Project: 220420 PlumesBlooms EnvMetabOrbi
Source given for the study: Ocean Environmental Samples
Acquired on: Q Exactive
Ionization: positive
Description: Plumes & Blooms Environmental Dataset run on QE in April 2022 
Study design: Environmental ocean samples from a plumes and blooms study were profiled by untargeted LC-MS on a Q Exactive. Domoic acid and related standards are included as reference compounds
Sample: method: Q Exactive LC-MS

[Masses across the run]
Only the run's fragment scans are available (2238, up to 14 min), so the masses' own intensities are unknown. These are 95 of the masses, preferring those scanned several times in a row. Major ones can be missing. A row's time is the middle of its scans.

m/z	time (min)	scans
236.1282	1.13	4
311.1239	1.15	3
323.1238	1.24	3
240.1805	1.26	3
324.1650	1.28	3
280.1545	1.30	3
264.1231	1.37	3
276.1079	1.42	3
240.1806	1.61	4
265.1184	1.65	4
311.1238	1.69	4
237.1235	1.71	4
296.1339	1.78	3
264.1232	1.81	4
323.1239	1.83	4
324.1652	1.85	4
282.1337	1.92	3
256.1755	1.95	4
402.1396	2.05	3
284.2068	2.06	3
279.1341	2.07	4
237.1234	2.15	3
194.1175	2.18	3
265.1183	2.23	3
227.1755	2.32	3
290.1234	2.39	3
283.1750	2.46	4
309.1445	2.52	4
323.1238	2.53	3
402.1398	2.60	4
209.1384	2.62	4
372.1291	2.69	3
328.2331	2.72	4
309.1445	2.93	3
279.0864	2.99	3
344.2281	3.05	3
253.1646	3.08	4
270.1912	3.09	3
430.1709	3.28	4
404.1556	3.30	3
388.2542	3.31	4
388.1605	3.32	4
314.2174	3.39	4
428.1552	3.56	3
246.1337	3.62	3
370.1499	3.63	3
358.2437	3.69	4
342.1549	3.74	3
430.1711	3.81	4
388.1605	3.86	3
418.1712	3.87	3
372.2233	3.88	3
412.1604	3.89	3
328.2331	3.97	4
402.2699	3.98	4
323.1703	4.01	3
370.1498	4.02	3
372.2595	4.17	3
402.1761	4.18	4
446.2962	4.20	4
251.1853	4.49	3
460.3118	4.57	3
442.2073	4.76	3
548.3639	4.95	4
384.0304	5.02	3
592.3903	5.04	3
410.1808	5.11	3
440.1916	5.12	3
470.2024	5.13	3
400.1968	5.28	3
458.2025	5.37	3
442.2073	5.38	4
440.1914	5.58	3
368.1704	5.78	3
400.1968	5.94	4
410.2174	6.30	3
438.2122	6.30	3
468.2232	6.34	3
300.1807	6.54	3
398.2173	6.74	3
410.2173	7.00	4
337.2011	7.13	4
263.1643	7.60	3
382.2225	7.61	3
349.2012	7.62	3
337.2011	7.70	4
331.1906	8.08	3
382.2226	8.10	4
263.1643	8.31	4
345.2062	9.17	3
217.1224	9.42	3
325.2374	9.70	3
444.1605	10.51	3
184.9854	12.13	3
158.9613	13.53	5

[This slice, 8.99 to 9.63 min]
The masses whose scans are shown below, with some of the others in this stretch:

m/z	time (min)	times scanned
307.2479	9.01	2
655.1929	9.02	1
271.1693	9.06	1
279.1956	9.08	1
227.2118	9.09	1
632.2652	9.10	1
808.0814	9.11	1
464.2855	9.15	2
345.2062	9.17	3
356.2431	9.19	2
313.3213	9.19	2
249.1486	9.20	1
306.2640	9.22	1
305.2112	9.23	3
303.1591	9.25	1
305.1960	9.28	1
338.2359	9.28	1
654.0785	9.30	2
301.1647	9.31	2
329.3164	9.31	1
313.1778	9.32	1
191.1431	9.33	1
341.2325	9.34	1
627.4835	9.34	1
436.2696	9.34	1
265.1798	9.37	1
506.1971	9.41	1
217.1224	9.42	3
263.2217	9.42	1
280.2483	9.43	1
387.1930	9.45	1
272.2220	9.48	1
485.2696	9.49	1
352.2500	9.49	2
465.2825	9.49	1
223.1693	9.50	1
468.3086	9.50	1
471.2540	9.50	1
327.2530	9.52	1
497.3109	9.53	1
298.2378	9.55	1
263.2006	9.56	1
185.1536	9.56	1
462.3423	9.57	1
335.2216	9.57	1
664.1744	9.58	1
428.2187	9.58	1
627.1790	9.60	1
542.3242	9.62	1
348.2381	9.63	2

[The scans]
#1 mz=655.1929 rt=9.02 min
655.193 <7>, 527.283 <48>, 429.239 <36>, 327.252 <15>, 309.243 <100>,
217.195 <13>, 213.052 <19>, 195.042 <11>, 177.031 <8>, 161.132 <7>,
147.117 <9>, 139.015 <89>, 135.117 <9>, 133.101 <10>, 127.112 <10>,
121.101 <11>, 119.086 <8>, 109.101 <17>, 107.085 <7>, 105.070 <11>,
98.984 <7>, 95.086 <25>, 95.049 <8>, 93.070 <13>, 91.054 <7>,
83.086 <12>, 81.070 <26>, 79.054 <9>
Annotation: Low-mass fragments fit 147.117 C11H15+, 135.117 C10H15+, 133.101 C10H13+, 127.112 C8H15O+, 121.101 C9H13+, 119.086 C9H11+, 109.101 C8H13+, 107.085 C8H11+, 105.070 C8H9+, 95.086 C7H11+, 95.049 C6H7O+, 93.070 C7H9+, 91.054 C7H7+, 83.086 C6H11+, 81.070 C6H9+, 79.054 C6H7+. No formula scored well. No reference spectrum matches.

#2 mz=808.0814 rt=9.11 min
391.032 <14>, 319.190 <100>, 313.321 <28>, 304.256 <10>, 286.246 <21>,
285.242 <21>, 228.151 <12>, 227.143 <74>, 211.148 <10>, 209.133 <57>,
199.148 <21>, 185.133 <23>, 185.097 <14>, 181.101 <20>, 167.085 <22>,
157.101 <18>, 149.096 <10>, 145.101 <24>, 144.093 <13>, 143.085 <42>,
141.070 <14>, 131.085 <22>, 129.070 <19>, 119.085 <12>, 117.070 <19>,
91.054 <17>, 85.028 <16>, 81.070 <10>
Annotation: Low-mass fragments fit 157.101 C12H13+, 149.096 C10H13O+, 145.101 C11H13+, 143.085 C11H11+, 141.070 C11H9+, 131.085 C10H11+, 129.070 C10H9+, 119.085 C9H11+, 117.070 C9H9+, 91.054 C7H7+, 85.028 C4H5O2+, 81.070 C6H9+. Often a marker: 91.054 (benzyl or tropylium); isomers are possible. No formula scored well. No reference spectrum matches.

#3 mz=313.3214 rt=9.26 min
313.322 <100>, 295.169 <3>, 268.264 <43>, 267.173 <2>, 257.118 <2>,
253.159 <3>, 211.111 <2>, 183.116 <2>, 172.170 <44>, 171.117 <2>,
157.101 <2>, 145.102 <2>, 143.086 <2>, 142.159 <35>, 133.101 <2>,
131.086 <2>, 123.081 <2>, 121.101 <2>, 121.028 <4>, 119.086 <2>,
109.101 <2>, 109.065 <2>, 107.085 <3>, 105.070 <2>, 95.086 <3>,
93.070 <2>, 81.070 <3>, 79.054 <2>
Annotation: Likely formula C19H40N2O ([M+H]+, ion C19H41N2O+).
Annotated peaks:
79.054: C6H7+
81.070: C6H9+
93.070: C7H9+
95.086: C7H11+
105.070: C8H9+
107.085: C8H11+
109.065: C7H9O+
109.101: C8H13+
119.086: C9H11+
121.101: C9H13+
123.081: C8H11O+
133.101: C10H13+
142.159: C9H20N+
172.170: C10H22NO+
268.264: C17H34NO+ (C2H7N lost)
313.322: C19H41N2O+ precursor

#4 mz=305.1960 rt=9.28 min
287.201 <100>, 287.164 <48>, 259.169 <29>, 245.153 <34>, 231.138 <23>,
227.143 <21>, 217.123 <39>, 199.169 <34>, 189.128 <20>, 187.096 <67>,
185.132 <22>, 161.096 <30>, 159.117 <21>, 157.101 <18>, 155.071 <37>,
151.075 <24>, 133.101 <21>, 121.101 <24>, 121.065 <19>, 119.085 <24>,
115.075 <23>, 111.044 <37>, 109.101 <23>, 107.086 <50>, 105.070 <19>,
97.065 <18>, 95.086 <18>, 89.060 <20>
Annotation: The ion is C15H29O6+. This ion alone may not settle the call.
Annotated peaks:
89.060: C4H9O2+
95.086: C7H11+
97.065: C6H9O+
105.070: C8H9+
107.086: C8H11+
109.101: C8H13+
111.044: C6H7O2+
115.075: C6H11O2+
119.085: C9H11+
121.065: C8H9O+
121.101: C9H13+
133.101: C10H13+
151.075: C9H11O2+
155.071: C8H11O3+
157.101: C12H13+
159.117: C12H15+
161.096: C11H13O+
185.132: C14H17+
187.096: C9H15O4+
189.128: C13H17O+
199.169: C12H23O2+
217.123: C14H17O2+

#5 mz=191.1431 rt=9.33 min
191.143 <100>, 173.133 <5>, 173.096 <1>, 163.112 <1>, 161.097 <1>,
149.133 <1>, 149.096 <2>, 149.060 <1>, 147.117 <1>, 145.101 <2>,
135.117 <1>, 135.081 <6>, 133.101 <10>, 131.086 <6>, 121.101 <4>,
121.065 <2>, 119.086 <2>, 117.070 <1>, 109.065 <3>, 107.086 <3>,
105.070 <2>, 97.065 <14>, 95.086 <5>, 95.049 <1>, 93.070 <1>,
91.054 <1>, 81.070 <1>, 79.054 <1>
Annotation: The ion is C13H19O+.
Annotated peaks:
79.054: C6H7+
81.070: C6H9+
91.054: C7H7+
93.070: C7H9+ (C6H10O lost)
95.049: C6H7O+ (C7H12 lost)
95.086: C7H11+ (C6H8O lost)
97.065: C6H9O+ (C7H10 lost)
105.070: C8H9+ (C5H10O lost)
107.086: C8H11+ (C5H8O lost)
109.065: C7H9O+ (C6H10 lost)
117.070: C9H9+ (C4H10O lost)
119.086: C9H11+ (C4H8O lost)
121.065: C8H9O+ (C5H10 lost)
121.101: C9H13+ (C4H6O lost)
131.086: C10H11+ (C3H8O lost)
133.101: C10H13+ (C3H6O lost)
135.081: C9H11O+ (C4H8 lost)
135.117: C10H15+ (C3H4O lost)
145.101: C11H13+ (C2H6O lost)
147.117: C11H15+ (C2H4O lost)
149.096: C10H13O+ (C3H6 lost)
149.133: C11H17+ (C2H2O lost)
161.097: C11H13O+ (C2H6 lost)
163.112: C11H15O+ (C2H4 lost)
173.133: C13H17+ (H2O lost)
191.143: C13H19O+ precursor

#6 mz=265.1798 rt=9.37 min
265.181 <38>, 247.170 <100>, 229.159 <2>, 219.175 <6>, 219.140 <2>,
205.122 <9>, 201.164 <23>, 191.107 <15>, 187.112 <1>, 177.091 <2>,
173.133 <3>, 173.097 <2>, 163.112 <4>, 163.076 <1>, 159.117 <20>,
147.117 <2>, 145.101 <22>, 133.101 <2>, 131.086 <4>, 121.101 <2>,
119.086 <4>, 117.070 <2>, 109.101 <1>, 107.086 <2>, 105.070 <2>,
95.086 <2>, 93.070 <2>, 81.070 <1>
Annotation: Likely formula C16H24O3 ([M+H]+, ion C16H25O3+).
Annotated peaks:
145.101: C11H13+
159.117: C12H15+
191.107: C12H15O2+ (C4H10O lost)
201.164: C15H21+ (CH2O2 + H2O lost)
205.122: C13H17O2+ (C3H8O lost)
219.175: C15H23O+ (CH2O2 lost)
247.170: C16H23O2+ (H2O lost)
265.181: C16H25O3+ precursor

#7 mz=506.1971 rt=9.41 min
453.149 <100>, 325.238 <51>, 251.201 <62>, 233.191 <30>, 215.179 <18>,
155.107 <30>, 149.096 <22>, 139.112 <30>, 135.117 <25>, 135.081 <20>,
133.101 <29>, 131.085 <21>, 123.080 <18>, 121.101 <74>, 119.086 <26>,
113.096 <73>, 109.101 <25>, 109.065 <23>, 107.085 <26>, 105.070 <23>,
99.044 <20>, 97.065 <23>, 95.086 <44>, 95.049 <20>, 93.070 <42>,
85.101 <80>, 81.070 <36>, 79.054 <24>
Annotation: Low-mass fragments fit 155.107 C9H15O2+, 149.096 C10H13O+, 139.112 C9H15O+, 135.117 C10H15+, 135.081 C9H11O+, 133.101 C10H13+, 131.085 C10H11+, 123.080 C8H11O+, 121.101 C9H13+, 119.086 C9H11+, 113.096 C7H13O+, 109.101 C8H13+, 109.065 C7H9O+, 107.085 C8H11+, 105.070 C8H9+, 99.044 C5H7O2+, 97.065 C6H9O+, 95.086 C7H11+, 95.049 C6H7O+, 93.070 C7H9+, 85.101 C6H13+, 81.070 C6H9+, 79.054 C6H7+. Ranked ion formulas (unconfirmed): C32H28NO5+, score 0.38. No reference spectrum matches.

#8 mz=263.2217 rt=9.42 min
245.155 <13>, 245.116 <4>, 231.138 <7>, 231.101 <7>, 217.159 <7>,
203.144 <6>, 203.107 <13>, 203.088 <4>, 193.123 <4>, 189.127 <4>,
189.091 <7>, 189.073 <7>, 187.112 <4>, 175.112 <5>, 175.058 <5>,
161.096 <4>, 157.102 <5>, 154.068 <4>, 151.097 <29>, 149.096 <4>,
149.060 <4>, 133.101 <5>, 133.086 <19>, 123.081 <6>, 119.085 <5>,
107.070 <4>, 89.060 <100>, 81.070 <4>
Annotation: [M+H]+ of C14H30O4; a weak lead is 2-[2-(2-octoxyethoxy)ethoxy]ethanol, CCCCCCCCOCCOCCOCCO or something close to it. Likely class: Organooxygen compounds.
Annotated peaks:
81.070: C6H9+
119.085: C9H11+
123.081: C8H11O+
133.101: C10H13+
151.097: C6H15O4+
Chance of each structure for C14H30O4 [M+H]+:
2-[2-(2-octoxyethoxy)ethoxy]ethanol, CCCCCCCCOCCOCCOCCO, p=0.20
other, p=0.80

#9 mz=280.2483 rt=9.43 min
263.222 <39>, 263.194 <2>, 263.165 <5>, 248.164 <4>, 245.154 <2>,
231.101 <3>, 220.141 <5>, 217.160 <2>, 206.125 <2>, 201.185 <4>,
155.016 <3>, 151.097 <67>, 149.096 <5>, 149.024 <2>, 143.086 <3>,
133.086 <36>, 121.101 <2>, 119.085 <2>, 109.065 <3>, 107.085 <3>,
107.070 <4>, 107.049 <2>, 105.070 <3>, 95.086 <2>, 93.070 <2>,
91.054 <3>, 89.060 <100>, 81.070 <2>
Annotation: Comes out with scan 8, and the two masses fit one molecule, C14H30O4, as [M+H]+ there and [M+NH4]+ here. [M+NH4]+ of C14H30O4; a weak lead is 2-[2-(2-octoxyethoxy)ethoxy]ethanol, CCCCCCCCOCCOCCOCCO or something close to it. Likely class: Organooxygen compounds.
Annotated peaks:
151.097: C6H15O4+
201.185: C12H25O2+
263.222: C14H31O4+ (NH3 lost)
Chance of each structure for C14H30O4 [M+NH4]+:
2-[2-(2-octoxyethoxy)ethoxy]ethanol, CCCCCCCCOCCOCCOCCO, p=0.43
other, p=0.57

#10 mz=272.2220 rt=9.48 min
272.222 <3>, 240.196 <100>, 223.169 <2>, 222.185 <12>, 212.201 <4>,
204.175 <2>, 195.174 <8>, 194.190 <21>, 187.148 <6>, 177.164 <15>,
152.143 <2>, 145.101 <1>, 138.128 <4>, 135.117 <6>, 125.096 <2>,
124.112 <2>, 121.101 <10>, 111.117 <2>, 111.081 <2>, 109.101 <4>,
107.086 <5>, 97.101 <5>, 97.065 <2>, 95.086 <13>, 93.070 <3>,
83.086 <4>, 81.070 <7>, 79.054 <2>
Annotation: The ion is C15H30NO3+.
Annotated peaks:
81.070: C6H9+
83.086: C6H11+
95.086: C7H11+
97.101: C7H13+
107.086: C8H11+
109.101: C8H13+
121.101: C9H13+
135.117: C10H15+
138.128: C9H16N+
177.164: C13H21+
187.148: C14H19+
194.190: C13H24N+ (C2H6O3 lost)
195.174: C13H23O+ (C2H7NO2 lost)
222.185: C14H24NO+
240.196: C14H26NO2+ (CH4O lost)
272.222: C15H30NO3+ precursor

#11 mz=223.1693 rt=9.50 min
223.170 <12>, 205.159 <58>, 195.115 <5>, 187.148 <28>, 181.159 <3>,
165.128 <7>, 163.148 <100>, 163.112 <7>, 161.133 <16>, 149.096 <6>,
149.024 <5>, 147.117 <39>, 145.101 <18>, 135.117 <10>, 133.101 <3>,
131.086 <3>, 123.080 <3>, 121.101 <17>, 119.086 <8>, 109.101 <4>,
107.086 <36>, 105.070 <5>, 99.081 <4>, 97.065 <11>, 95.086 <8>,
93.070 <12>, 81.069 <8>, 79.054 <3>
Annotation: The ion is C14H23O2+.
Annotated peaks:
81.069: C6H9+
93.070: C7H9+
95.086: C7H11+
97.065: C6H9O+
99.081: C6H11O+
105.070: C8H9+
107.086: C8H11+
109.101: C8H13+
119.086: C9H11+
121.101: C9H13+
135.117: C10H15+ (C4H8O2 lost)
145.101: C11H13+
147.117: C11H15+ (C3H8O2 lost)
149.096: C10H13O+ (C4H10O lost)
161.133: C12H17+ (C2H6O2 lost)
163.112: C11H15O+ (C3H8O lost)
163.148: C12H19+ (C2H4O2 lost)
165.128: C11H17O+ (C3H6O lost)
187.148: C14H19+ (2 H2O lost)
205.159: C14H21O+ (H2O lost)
223.170: C14H23O2+ precursor

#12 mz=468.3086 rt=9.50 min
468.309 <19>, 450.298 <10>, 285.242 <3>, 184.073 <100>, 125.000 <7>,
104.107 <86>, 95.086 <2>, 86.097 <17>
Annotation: lysophosphatidylcholine; LPC 14:0; C22H46NO7P; [M+H]+. The spectrum gives chain length, not branching or attachment site.
Annotated peaks:
86.097: C5H12N+
104.107: C5H14NO+
125.000: C2H6O4P+
184.073: C5H15NO4P+
450.298: C22H45NO6P+ (H2O lost)
468.309: C22H47NO7P+ precursor

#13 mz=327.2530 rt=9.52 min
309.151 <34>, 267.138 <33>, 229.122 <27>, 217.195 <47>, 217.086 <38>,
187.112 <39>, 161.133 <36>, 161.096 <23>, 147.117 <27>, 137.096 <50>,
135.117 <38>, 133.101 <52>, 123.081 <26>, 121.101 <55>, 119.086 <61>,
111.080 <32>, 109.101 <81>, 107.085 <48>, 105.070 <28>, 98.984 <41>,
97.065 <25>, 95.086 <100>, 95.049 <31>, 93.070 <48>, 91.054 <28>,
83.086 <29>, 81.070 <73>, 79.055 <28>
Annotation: Likely formula C19H34O4 ([M+H]+, ion C19H35O4+).
Annotated peaks:
79.055: C6H7+
81.070: C6H9+
83.086: C6H11+
91.054: C7H7+
93.070: C7H9+
95.049: C6H7O+
95.086: C7H11+
97.065: C6H9O+
105.070: C8H9+
107.085: C8H11+
109.101: C8H13+
111.080: C7H11O+
119.086: C9H11+
121.101: C9H13+
123.081: C8H11O+
133.101: C10H13+
135.117: C10H15+
137.096: C9H13O+
147.117: C11H15+
161.096: C11H13O+
161.133: C12H17+
217.195: C16H25+

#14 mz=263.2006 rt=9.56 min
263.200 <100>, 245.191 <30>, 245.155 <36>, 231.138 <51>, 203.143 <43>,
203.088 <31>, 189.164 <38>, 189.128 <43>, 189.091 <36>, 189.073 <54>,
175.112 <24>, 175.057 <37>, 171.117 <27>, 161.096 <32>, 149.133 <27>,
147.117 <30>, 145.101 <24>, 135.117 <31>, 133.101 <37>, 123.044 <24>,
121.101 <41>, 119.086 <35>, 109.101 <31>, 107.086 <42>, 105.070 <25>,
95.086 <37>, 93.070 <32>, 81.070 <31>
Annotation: The ion is C17H27O2+.
Annotated peaks:
81.070: C6H9+
93.070: C7H9+
95.086: C7H11+
105.070: C8H9+
107.086: C8H11+
109.101: C8H13+
119.086: C9H11+
121.101: C9H13+
123.044: C7H7O2+
133.101: C10H13+
135.117: C10H15+
145.101: C11H13+
147.117: C11H15+
149.133: C11H17+
161.096: C11H13O+
175.112: C12H15O+ (C5H12O lost)
189.128: C13H17O+ (C4H10O lost)
189.164: C14H21+ (C3H6O2 lost)
203.143: C14H19O+ (C3H8O lost)
245.191: C17H25O+ (H2O lost)
263.200: C17H27O2+ precursor

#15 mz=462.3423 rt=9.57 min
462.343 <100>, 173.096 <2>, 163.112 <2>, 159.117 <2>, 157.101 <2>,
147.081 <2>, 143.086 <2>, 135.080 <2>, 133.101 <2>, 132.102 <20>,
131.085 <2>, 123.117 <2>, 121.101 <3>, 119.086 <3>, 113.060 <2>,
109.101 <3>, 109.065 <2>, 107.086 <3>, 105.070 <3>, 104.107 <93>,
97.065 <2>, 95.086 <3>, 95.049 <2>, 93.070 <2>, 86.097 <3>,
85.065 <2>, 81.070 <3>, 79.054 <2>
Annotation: [M+H]+ of C24H47NO7; a weak lead is LDGCC 14:0, CCCCCCCCCCCCCC(=O)OCC(O)COC(OCC[N+](C)(C)C)C(=O)[O-] or something close to it.
Annotated peaks:
104.107: C5H14NO+
132.102: C6H14NO2+
462.343: C24H48NO7+ precursor
Chance of each structure for C24H47NO7 [M+H]+:
LDGCC 14:0, CCCCCCCCCCCCCC(=O)OCC(O)COC(OCC[N+](C)(C)C)C(=O)[O-], p=0.43
other, p=0.57

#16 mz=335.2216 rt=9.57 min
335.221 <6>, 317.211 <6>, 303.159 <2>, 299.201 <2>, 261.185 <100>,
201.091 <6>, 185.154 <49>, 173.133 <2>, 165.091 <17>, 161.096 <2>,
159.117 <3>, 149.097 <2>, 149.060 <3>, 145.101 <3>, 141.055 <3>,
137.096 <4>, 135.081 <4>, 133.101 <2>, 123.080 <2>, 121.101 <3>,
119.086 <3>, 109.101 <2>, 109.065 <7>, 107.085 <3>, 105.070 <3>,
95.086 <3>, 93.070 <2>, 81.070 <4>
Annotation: The ion is C20H31O4+.
Annotated peaks:
109.065: C7H9O+
137.096: C9H13O+
165.091: C10H13O2+
185.154: C11H21O2+
261.185: C17H25O2+ (C3H6O2 lost)
317.211: C20H29O3+ (H2O lost)
335.221: C20H31O4+ precursor

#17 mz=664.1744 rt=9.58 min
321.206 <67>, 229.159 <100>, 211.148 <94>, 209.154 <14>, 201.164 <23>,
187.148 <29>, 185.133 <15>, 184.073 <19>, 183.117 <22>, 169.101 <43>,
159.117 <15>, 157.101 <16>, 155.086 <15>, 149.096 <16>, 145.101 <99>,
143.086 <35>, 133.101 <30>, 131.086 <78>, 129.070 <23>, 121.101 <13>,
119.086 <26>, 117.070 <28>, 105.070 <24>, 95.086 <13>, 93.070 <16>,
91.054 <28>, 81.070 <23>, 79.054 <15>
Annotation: Low-mass fragments fit 169.101 C13H13+, 159.117 C12H15+, 157.101 C12H13+, 155.086 C12H11+, 149.096 C10H13O+, 145.101 C11H13+, 143.086 C11H11+, 133.101 C10H13+, 131.086 C10H11+, 129.070 C10H9+, 121.101 C9H13+, 119.086 C9H11+, 117.070 C9H9+, 105.070 C8H9+, 95.086 C7H11+, 93.070 C7H9+, 91.054 C7H7+, 81.070 C6H9+, 79.054 C6H7+. Often a marker: 91.054 (benzyl or tropylium); isomers are possible. No formula scored well. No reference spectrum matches.

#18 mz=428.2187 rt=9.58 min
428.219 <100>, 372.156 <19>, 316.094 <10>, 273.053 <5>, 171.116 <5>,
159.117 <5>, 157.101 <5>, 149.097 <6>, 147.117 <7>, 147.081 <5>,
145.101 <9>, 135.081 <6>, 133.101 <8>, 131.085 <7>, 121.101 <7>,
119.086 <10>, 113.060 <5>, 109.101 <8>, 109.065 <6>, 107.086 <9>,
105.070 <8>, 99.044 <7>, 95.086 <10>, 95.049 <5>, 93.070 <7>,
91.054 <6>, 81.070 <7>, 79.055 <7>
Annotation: Neutral losses: C4H8 to 372.156. Low-mass fragments fit 171.116 C13H15+, 159.117 C12H15+, 157.101 C12H13+, 149.097 C10H13O+, 147.117 C11H15+, 145.101 C11H13+, 135.081 C9H11O+, 133.101 C10H13+, 131.085 C10H11+, 121.101 C9H13+, 119.086 C9H11+, 113.060 C6H9O2+, 109.101 C8H13+, 109.065 C7H9O+, 107.086 C8H11+, 105.070 C8H9+, 99.044 C5H7O2+, 95.086 C7H11+, 95.049 C6H7O+, 93.070 C7H9+, 91.054 C7H7+, 81.070 C6H9+, 79.055 C6H7+. Often a marker: 91.054 (benzyl or tropylium); isomers are possible. No formula scored well. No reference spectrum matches.

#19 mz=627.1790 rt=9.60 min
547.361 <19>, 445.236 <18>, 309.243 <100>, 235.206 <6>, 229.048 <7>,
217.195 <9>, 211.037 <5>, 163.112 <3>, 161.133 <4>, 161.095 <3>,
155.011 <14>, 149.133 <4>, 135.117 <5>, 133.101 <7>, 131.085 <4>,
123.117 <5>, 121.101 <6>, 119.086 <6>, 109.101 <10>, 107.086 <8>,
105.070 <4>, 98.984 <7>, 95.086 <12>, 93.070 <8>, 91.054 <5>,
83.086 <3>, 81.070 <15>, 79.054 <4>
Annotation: Low-mass fragments fit 133.101 C10H13+, 121.101 C9H13+, 119.086 C9H11+, 109.101 C8H13+, 107.086 C8H11+, 95.086 C7H11+, 93.070 C7H9+, 91.054 C7H7+, 81.070 C6H9+. No formula scored well. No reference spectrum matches.

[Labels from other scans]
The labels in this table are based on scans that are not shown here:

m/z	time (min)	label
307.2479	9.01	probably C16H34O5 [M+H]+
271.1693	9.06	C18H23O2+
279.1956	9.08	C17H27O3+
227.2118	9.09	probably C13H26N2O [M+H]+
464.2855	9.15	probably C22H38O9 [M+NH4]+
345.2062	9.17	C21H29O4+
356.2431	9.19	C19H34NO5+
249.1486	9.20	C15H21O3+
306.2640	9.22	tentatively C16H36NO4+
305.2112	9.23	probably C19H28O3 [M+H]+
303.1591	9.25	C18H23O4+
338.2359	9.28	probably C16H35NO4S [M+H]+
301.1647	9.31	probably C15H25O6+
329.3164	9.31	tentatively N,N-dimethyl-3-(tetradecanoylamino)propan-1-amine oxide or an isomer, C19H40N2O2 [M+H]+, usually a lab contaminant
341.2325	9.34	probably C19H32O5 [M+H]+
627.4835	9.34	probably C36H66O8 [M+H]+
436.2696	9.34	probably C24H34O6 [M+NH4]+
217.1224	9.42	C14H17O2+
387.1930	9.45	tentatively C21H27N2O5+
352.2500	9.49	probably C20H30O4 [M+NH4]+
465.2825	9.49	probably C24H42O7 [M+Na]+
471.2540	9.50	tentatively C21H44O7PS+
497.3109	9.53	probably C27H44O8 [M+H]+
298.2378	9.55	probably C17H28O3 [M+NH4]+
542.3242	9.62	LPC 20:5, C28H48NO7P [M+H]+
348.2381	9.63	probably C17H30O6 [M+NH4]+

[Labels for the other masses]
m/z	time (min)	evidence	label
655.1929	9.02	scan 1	unknown
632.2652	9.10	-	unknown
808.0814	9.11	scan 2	unknown
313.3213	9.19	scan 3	probably C19H40N2O [M+H]+
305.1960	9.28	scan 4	probably C15H29O6+
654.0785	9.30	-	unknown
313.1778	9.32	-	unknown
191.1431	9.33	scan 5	C13H19O+
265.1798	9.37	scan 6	probably C16H24O3 [M+H]+
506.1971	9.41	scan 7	unknown
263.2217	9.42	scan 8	tentatively 2-[2-(2-octoxyethoxy)ethoxy]ethanol or an isomer, C14H30O4 [M+H]+, usually a lab contaminant
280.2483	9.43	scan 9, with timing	probably [M+NH4]+ of the molecule that gives 263.2217 (tentatively 2-[2-(2-octoxyethoxy)ethoxy]ethanol or an isomer), usually a lab contaminant
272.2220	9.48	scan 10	C15H30NO3+
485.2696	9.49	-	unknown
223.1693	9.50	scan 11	C14H23O2+
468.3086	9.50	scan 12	LPC 14:0, C22H46NO7P [M+H]+
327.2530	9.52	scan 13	probably C19H34O4 [M+H]+
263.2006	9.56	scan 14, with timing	probably [M+H-H2O]+ of the molecule that gives 298.2378 (C17H28O3)
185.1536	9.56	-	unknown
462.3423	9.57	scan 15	tentatively LDGCC 14:0 or an isomer, C24H47NO7 [M+H]+
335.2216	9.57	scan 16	C20H31O4+
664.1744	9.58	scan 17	unknown
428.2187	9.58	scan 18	unknown
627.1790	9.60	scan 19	unknown

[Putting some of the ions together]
- At 9.42 min, 2 masses probably come from one molecule, tentatively 2-[2-(2-octoxyethoxy)ethoxy]ethanol or an isomer (C14H30O4), usually a lab contaminant: 263.2217 [M+H]+ and 280.2483 [M+NH4]+.
- At 9.55 min, 2 masses probably come from one molecule, C17H28O3: 298.2378 [M+NH4]+ and 263.2006 [M+H-H2O]+.